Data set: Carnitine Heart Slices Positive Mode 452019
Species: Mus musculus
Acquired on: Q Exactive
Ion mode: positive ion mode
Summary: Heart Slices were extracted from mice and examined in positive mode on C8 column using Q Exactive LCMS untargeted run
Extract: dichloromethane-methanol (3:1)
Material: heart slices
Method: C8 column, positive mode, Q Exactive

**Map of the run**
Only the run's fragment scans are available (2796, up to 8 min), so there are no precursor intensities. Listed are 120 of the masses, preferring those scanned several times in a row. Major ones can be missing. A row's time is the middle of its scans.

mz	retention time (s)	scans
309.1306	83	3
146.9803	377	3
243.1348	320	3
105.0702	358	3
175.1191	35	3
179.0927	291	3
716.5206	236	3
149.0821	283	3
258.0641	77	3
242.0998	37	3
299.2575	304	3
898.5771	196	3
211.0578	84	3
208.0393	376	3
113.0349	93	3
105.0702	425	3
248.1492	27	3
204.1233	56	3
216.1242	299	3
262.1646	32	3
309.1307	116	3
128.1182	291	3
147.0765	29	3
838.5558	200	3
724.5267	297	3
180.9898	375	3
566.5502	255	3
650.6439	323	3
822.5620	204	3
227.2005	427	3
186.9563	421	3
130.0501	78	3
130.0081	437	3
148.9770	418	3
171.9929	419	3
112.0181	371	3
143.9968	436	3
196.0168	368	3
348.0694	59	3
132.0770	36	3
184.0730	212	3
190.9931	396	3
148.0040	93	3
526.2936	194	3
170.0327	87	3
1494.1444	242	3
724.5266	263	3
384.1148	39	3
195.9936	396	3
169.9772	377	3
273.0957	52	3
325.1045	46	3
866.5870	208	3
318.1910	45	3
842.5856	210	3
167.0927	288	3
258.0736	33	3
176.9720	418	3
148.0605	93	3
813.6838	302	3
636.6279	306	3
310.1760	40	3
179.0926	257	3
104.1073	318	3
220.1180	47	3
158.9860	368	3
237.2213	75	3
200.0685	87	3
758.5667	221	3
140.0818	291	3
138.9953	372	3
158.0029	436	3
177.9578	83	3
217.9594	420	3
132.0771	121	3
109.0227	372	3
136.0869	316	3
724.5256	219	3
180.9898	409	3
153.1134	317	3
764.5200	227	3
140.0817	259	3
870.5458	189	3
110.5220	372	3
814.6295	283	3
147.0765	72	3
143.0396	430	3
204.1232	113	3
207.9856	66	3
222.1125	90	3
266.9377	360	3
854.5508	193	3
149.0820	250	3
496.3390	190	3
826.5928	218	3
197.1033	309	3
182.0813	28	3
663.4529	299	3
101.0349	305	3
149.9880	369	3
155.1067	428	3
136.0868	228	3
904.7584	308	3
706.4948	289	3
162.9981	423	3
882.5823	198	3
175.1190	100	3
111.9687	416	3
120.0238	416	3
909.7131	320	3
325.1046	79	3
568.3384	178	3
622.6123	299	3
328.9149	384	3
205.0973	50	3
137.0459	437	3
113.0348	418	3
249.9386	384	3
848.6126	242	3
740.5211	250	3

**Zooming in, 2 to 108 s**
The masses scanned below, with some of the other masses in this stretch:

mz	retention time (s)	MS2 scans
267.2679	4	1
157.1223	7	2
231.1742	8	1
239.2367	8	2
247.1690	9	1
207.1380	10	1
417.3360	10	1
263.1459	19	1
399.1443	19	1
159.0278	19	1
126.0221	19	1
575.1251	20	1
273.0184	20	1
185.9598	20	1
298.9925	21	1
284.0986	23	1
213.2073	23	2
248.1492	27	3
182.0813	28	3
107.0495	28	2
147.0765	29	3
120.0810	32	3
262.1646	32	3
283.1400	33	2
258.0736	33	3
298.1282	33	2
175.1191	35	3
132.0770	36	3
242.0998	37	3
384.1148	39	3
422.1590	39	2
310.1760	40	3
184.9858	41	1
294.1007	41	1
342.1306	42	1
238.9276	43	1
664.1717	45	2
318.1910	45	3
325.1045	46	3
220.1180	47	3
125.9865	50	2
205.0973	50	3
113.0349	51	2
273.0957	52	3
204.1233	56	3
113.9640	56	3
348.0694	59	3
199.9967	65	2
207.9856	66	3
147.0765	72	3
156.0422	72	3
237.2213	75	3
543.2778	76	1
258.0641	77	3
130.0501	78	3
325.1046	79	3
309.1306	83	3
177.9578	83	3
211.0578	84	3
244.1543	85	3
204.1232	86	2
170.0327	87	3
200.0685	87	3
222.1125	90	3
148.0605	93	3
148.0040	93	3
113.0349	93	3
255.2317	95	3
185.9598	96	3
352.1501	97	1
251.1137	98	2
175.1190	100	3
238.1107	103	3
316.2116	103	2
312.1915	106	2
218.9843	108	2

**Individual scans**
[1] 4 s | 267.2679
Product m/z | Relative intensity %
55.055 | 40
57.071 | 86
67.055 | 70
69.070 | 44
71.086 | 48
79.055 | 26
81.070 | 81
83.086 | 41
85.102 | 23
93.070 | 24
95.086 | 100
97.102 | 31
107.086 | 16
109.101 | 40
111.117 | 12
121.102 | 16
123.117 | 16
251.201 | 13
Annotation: The ion is C18H35O+. A better scan would help confirm this.
Peaks:
  123.117: C9H15+
  121.102: C9H13+
  111.117: C8H15+
  109.101: C8H13+
  107.086: C8H11+
  97.102: C7H13+
  95.086: C7H11+
  93.070: C7H9+
  85.102: C6H13+
  83.086: C6H11+
  81.070: C6H9+
  79.055: C6H7+
  71.086: C5H11+
  69.070: C5H9+
  67.055: C5H7+
  57.071: C4H9+
  55.055: C4H7+

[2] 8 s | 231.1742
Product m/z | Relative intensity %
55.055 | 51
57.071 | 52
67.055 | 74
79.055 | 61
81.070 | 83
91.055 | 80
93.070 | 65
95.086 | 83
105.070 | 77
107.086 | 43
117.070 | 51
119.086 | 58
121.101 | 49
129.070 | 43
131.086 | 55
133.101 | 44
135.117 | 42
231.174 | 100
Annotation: The ion is C16H23O+.
Peaks:
  231.174: precursor
  135.117: C10H15+
  133.101: C10H13+
  131.086: C10H11+
  129.070: C10H9+
  121.101: C9H13+
  119.086: C9H11+
  117.070: C9H9+
  107.086: C8H11+
  105.070: C8H9+
  95.086: C7H11+
  93.070: C7H9+
  91.055: C7H7+
  81.070: C6H9+
  79.055: C6H7+
  67.055: C5H7+
  57.071: C4H9+
  55.055: C4H7+

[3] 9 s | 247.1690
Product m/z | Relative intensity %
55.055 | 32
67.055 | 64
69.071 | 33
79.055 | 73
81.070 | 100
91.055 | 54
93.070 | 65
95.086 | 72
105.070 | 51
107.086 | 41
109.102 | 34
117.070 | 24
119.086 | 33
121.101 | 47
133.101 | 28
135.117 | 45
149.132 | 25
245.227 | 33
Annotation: The ion is C16H23O2+.
Peaks:
  149.132: C11H17+
  135.117: C10H15+
  133.101: C10H13+
  121.101: C9H13+
  119.086: C9H11+
  117.070: C9H9+
  109.102: C8H13+
  107.086: C8H11+
  105.070: C8H9+
  95.086: C7H11+
  93.070: C7H9+
  91.055: C7H7+
  81.070: C6H9+
  79.055: C6H7+
  69.071: C5H9+
  67.055: C5H7+
  55.055: C4H7+

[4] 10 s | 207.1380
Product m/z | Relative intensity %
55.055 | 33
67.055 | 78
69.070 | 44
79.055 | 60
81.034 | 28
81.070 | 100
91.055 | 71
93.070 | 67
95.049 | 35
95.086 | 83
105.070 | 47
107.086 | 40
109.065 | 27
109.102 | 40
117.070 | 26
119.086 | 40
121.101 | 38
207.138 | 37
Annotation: The ion is C13H19O2+.
Peaks:
  207.138: precursor
  121.101: C9H13+
  119.086: C9H11+
  117.070: C9H9+
  109.102: C8H13+
  109.065: C7H9O+
  107.086: C8H11+
  105.070: C8H9+
  95.086: C7H11+
  95.049: C6H7O+
  93.070: C7H9+
  91.055: C7H7+
  81.070: C6H9+
  81.034: C5H5O+
  79.055: C6H7+
  69.070: C5H9+
  67.055: C5H7+
  55.055: C4H7+

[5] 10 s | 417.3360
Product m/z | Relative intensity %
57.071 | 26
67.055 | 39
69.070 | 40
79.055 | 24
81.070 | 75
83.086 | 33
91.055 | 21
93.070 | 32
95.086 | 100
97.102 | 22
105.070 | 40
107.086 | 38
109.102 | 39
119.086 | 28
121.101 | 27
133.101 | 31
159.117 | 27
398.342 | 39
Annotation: The ion is C27H45O3+.
Peaks:
  159.117: C12H15+
  133.101: C10H13+
  121.101: C9H13+
  119.086: C9H11+
  109.102: C8H13+
  107.086: C8H11+
  105.070: C8H9+
  97.102: C7H13+
  95.086: C7H11+
  93.070: C7H9+
  91.055: C7H7+
  83.086: C6H11+
  81.070: C6H9+
  79.055: C6H7+
  69.070: C5H9+
  67.055: C5H7+
  57.071: C4H9+

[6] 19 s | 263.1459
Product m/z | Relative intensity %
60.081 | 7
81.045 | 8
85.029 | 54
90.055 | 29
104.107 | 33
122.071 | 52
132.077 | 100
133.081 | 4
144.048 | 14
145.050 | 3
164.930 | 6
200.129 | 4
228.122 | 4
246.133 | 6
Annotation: [2M+H]+ of C4H9N3O2; best candidate, uncertain: Creatine, CN(CC(=O)O)C(=N)N. This ion alone may not settle the call.
Peaks:
  132.077: C4H10N3O2+
  122.071: C6H8N3+
  104.107: C5H14NO+
  90.055: C3H8NO2+
  85.029: C4H5O2+
  81.045: C4H5N2+
  60.081: C3H10N+

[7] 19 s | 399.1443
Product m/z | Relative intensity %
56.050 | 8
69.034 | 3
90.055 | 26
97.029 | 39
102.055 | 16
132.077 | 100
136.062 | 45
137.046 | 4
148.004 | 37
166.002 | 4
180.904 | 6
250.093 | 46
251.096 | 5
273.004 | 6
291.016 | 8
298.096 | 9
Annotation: Ion C15H23N6O5S+, likely [M]+ of C15H23N6O5S; structure open. Class: 5'-deoxyribonucleosides.
Peaks:
  298.096: C11H16N5O3S+
  273.004: C6H5N6O5S+
  250.093: C10H12N5O3+
  132.077: C4H10N3O2+
  102.055: C4H8NO2+
  97.029: C5H5O2+
  90.055: C3H8NO2+
  56.050: C3H6N+

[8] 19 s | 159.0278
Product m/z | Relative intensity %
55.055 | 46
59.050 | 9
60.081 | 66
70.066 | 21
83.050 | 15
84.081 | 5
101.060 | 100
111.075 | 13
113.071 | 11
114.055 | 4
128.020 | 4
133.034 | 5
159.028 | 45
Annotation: By mass alone: 83.050 C5H7O+, 59.050 C3H7O+, 55.055 C4H7+.

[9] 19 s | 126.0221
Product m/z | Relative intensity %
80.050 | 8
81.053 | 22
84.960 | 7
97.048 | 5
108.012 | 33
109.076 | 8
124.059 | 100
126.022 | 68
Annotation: The ion is C2H8NO3S+. Much of the strong signal is not assigned to this ion.

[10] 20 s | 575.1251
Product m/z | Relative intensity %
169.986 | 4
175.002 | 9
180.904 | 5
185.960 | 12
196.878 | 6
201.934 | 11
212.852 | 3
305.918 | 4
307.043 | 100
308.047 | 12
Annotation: Unassigned.

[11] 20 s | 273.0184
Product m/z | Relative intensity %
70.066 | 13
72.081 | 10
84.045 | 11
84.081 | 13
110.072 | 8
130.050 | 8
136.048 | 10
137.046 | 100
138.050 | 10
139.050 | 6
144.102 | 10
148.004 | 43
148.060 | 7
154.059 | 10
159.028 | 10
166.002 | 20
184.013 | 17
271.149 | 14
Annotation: [2M+Na]+ of C2H7NO3S, probably Taurine, NCCS(=O)(=O)O. Class: Organic sulfonic acids and derivatives. This ion alone may not settle the call.
Peaks:
  148.004: C2H7NNaO3S+
  137.046: C4H9O5+
  84.045: C4H6NO+
  72.081: C4H10N+
  70.066: C4H8N+

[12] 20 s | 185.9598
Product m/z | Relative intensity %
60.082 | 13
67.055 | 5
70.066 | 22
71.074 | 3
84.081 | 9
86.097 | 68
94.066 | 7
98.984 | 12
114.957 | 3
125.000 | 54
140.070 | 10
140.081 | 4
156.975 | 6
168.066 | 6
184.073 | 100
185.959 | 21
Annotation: Reads as inorganic or metal-containing ion. A better scan would help confirm this.

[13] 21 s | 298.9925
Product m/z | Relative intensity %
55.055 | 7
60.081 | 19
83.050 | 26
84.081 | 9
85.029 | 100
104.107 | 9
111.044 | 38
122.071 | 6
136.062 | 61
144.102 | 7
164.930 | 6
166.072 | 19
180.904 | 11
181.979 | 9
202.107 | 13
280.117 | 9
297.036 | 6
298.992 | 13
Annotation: By mass alone: 85.029 C4H5O2+, 84.081 C5H10N+, 83.050 C5H7O+, 60.081 C3H10N+, 55.055 C4H7+.

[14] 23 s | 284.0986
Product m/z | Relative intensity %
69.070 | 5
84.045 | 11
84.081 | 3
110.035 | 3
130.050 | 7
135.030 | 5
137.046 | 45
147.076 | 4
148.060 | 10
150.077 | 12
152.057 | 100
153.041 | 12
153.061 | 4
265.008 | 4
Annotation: Ion C10H14N5O5+, likely [M+H]+ of C10H13N5O5; structure open.
Chance of each structure for C10H13N5O5 [M+H]+:
  12% Guanosine, Nc1nc2c(ncn2C2OC(CO)C(O)C2O)c(=O)[nH]1
  5% O=c1[nH]c(NC2OCC(O)C(O)C2O)nc2nc[nH]c12
  3% Crotonoside, Nc1nc(O)nc2c1ncn2C1OC(CO)C(O)C1O
  80% other
Peaks:
  153.041: C5H5N4O2+
  152.057: C5H6N5O+
  148.060: C5H10NO4+
  147.076: C5H11N2O3+
  130.050: C5H8NO3+
  84.045: C4H6NO+
  69.070: C5H9+

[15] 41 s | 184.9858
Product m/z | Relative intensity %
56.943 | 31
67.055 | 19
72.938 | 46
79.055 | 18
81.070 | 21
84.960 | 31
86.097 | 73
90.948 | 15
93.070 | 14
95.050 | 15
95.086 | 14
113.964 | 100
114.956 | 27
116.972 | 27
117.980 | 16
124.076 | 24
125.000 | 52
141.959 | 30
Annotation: Reads as inorganic or metal-containing ion. A better scan would help confirm this.

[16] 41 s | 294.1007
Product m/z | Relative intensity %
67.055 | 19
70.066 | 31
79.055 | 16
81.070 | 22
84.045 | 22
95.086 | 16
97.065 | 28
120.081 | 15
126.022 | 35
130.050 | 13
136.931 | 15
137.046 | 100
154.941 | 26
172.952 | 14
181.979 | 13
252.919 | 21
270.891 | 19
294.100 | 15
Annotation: Ion formula probably C10H17N2O8+. The selected precursor is its M+1 isotope peak.

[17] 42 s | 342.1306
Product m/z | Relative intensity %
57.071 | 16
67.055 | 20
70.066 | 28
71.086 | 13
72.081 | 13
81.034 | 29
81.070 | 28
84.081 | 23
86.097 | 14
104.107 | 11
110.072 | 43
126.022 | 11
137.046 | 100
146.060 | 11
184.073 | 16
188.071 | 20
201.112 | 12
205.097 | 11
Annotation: Losses from the precursor: C2H8NO4P to 201.112. By mass alone: 110.072 C5H8N3+, 104.107 C5H14NO+, 86.097 C5H12N+, 84.081 C5H10N+, 81.070 C6H9+, 81.034 C5H5O+, 72.081 C4H10N+, 71.086 C5H11+, 70.066 C4H8N+, 67.055 C5H7+, 57.071 C4H9+. Formula candidates: C15H16N7O3+ 0.17.

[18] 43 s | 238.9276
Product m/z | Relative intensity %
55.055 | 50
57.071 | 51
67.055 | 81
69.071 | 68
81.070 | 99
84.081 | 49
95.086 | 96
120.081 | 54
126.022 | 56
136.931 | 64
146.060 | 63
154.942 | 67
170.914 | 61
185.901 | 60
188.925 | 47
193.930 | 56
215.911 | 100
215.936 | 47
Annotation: Reads as inorganic or metal-containing ion. A better scan would help confirm this.

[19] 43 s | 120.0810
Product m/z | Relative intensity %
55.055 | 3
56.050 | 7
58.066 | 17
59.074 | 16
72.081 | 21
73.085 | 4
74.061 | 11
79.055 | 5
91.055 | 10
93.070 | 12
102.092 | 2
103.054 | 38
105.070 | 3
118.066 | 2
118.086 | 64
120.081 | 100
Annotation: The ion is C8H10N+.

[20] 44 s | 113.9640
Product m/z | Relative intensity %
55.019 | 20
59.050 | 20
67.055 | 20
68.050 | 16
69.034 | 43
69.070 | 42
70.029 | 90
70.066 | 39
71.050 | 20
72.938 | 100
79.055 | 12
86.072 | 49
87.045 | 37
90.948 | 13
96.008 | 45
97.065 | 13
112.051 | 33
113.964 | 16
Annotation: No confident match or formula.

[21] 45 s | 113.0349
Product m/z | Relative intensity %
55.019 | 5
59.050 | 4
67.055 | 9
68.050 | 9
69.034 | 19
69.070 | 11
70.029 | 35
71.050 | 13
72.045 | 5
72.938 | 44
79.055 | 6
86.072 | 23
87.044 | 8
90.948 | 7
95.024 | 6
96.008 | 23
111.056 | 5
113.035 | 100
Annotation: The ion is C4H5N2O2+.

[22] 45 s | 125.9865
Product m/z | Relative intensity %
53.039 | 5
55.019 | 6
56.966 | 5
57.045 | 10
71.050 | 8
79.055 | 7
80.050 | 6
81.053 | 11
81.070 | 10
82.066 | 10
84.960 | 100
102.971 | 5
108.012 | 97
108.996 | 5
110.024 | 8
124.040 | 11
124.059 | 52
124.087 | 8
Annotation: No annotation.

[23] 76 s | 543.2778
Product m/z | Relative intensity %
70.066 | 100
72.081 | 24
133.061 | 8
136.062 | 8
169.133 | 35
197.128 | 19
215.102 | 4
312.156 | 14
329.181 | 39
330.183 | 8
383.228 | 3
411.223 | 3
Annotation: Ion C23H39N6O9+, likely [M+H]+ of C23H38N6O9; structure open.
Chance of each structure for C23H38N6O9 [M+H]+:
  20% CC(C)C(N)C(=O)NC(CC(=O)O)C(=O)N1CCCC1C(=O)NC(C(=O)NC(CC(N)=O)C(=O)O)C(C)C (in silico)
  80% other
Peaks:
  329.181: C13H29O9+
  312.156: C14H22N3O5+
  197.128: C10H17N2O2+
  169.133: C9H17N2O+
  133.061: C4H9N2O3+
  72.081: C4H10N+
  70.066: C4H8N+

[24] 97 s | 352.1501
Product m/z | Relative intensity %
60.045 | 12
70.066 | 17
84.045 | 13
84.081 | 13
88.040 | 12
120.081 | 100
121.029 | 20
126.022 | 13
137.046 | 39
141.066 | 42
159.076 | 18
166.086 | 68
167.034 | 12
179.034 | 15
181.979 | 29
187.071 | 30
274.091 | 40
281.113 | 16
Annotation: Ion C16H22N3O6+, likely [M+H]+ of C16H21N3O6; structure open.
Chance of each structure for C16H21N3O6 [M+H]+:
  40% Ala-Asp-Phe, CC(N)C(=O)NC(CC(=O)O)C(=O)NC(Cc1ccccc1)C(=O)O
  4% Glu-Gly-Phe, NC(CCC(=O)O)C(=O)NCC(=O)NC(Cc1ccccc1)C(=O)O
  56% other
Peaks:
  187.071: C7H11N2O4+
  179.034: C9H7O4+
  167.034: C8H7O4+
  166.086: C9H12NO2+
  159.076: C6H11N2O3+
  141.066: C6H9N2O2+
  121.029: C7H5O2+
  120.081: C8H10N+
  88.040: C3H6NO2+
  84.081: C5H10N+
  84.045: C4H6NO+
  70.066: C4H8N+
  60.045: C2H6NO+

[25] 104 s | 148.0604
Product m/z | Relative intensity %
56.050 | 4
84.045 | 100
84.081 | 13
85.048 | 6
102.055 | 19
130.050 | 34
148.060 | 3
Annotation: glutamic acid, C5H9NO4, [M+H]+, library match (level 2). SMILES NC(CCC(=O)O)C(=O)O.
Peaks:
  148.060: precursor
  130.050: C5H8NO3+
  102.055: C4H8NO2+
  84.045: C4H6NO+
  56.050: C3H6N+

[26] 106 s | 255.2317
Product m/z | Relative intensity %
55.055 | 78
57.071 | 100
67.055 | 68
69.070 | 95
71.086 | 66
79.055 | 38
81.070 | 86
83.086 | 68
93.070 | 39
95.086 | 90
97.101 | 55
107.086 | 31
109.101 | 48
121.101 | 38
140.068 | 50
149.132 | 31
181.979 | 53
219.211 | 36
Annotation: The ion is C16H31O2+.
Peaks:
  219.211: C16H27+
  121.101: C9H13+
  109.101: C8H13+
  107.086: C8H11+
  97.101: C7H13+
  95.086: C7H11+
  93.070: C7H9+
  83.086: C6H11+
  81.070: C6H9+
  79.055: C6H7+
  71.086: C5H11+
  69.070: C5H9+
  67.055: C5H7+
  57.071: C4H9+
  55.055: C4H7+

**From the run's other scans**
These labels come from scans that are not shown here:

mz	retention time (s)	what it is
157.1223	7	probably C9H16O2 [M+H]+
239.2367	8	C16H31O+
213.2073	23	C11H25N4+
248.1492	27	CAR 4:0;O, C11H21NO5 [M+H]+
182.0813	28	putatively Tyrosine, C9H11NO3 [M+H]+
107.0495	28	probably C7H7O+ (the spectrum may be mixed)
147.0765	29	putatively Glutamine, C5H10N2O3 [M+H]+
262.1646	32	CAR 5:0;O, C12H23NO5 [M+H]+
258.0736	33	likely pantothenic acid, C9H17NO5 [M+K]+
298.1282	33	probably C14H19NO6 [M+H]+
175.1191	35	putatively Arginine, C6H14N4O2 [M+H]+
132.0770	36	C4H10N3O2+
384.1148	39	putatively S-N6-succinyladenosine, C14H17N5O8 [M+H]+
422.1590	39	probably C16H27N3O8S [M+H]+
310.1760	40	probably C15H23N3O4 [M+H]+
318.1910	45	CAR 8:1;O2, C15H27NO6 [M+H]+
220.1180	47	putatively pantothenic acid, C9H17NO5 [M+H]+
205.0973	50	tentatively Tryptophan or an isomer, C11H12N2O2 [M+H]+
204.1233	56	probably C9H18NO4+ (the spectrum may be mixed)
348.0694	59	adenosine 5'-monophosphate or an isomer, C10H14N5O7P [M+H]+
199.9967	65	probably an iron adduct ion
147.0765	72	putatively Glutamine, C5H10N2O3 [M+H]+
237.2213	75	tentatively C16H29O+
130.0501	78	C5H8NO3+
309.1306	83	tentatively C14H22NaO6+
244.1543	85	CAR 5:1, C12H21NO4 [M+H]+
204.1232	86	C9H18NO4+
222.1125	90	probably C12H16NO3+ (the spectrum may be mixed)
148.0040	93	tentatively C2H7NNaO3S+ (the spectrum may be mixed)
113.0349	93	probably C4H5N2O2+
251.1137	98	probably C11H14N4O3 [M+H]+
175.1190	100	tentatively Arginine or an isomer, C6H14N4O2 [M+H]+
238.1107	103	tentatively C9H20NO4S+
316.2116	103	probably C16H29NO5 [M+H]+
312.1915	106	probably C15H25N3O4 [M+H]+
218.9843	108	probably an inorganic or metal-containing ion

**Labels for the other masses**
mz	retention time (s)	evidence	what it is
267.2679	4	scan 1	probably C18H35O+
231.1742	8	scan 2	C16H23O+
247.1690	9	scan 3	C16H23O2+
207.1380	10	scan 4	C13H19O2+
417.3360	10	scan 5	C27H45O3+
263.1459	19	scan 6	tentatively Creatine, C4H9N3O2 [2M+H]+
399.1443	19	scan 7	probably C15H23N6O5S [M]+
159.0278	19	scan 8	unlabelled
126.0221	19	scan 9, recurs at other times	probably C2H8NO3S+ (the spectrum may be mixed) (perhaps background, or a peak's tail)
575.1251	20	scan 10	unlabelled
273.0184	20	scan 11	likely Taurine, C2H7NO3S [2M+Na]+
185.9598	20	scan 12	probably an inorganic or metal-containing ion
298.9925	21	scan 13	unlabelled
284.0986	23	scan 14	probably C10H13N5O5 [M+H]+
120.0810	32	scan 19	probably C8H10N+
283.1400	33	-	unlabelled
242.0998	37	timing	probably [M+Na]+ of the molecule that gives 258.0736 (likely pantothenic acid)
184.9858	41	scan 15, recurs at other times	probably an inorganic or metal-containing ion (perhaps background, or a peak's tail)
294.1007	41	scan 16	perhaps an isotope peak of C10H17N2O8+
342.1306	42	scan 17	unlabelled
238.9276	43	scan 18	probably an inorganic or metal-containing ion
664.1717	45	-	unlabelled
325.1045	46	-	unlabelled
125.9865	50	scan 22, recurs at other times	unlabelled (perhaps background, or a peak's tail)
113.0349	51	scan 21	probably C4H5N2O2+
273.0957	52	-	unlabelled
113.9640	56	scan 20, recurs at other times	unlabelled (perhaps background, or a peak's tail)
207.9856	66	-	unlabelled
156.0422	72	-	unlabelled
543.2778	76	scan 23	probably C23H38N6O9 [M+H]+
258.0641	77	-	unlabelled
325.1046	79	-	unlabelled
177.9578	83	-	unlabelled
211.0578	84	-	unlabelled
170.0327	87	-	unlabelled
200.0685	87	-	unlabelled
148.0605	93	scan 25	putatively glutamic acid, C5H9NO4 [M+H]+
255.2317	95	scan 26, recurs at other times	C16H31O2+ (perhaps background, or a peak's tail)
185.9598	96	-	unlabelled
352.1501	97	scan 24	probably C16H21N3O6 [M+H]+

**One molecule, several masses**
- At 33 s, 2 masses probably come from one molecule, likely pantothenic acid (C9H17NO5): 258.0736 [M+K]+ and 242.0998 [M+Na]+.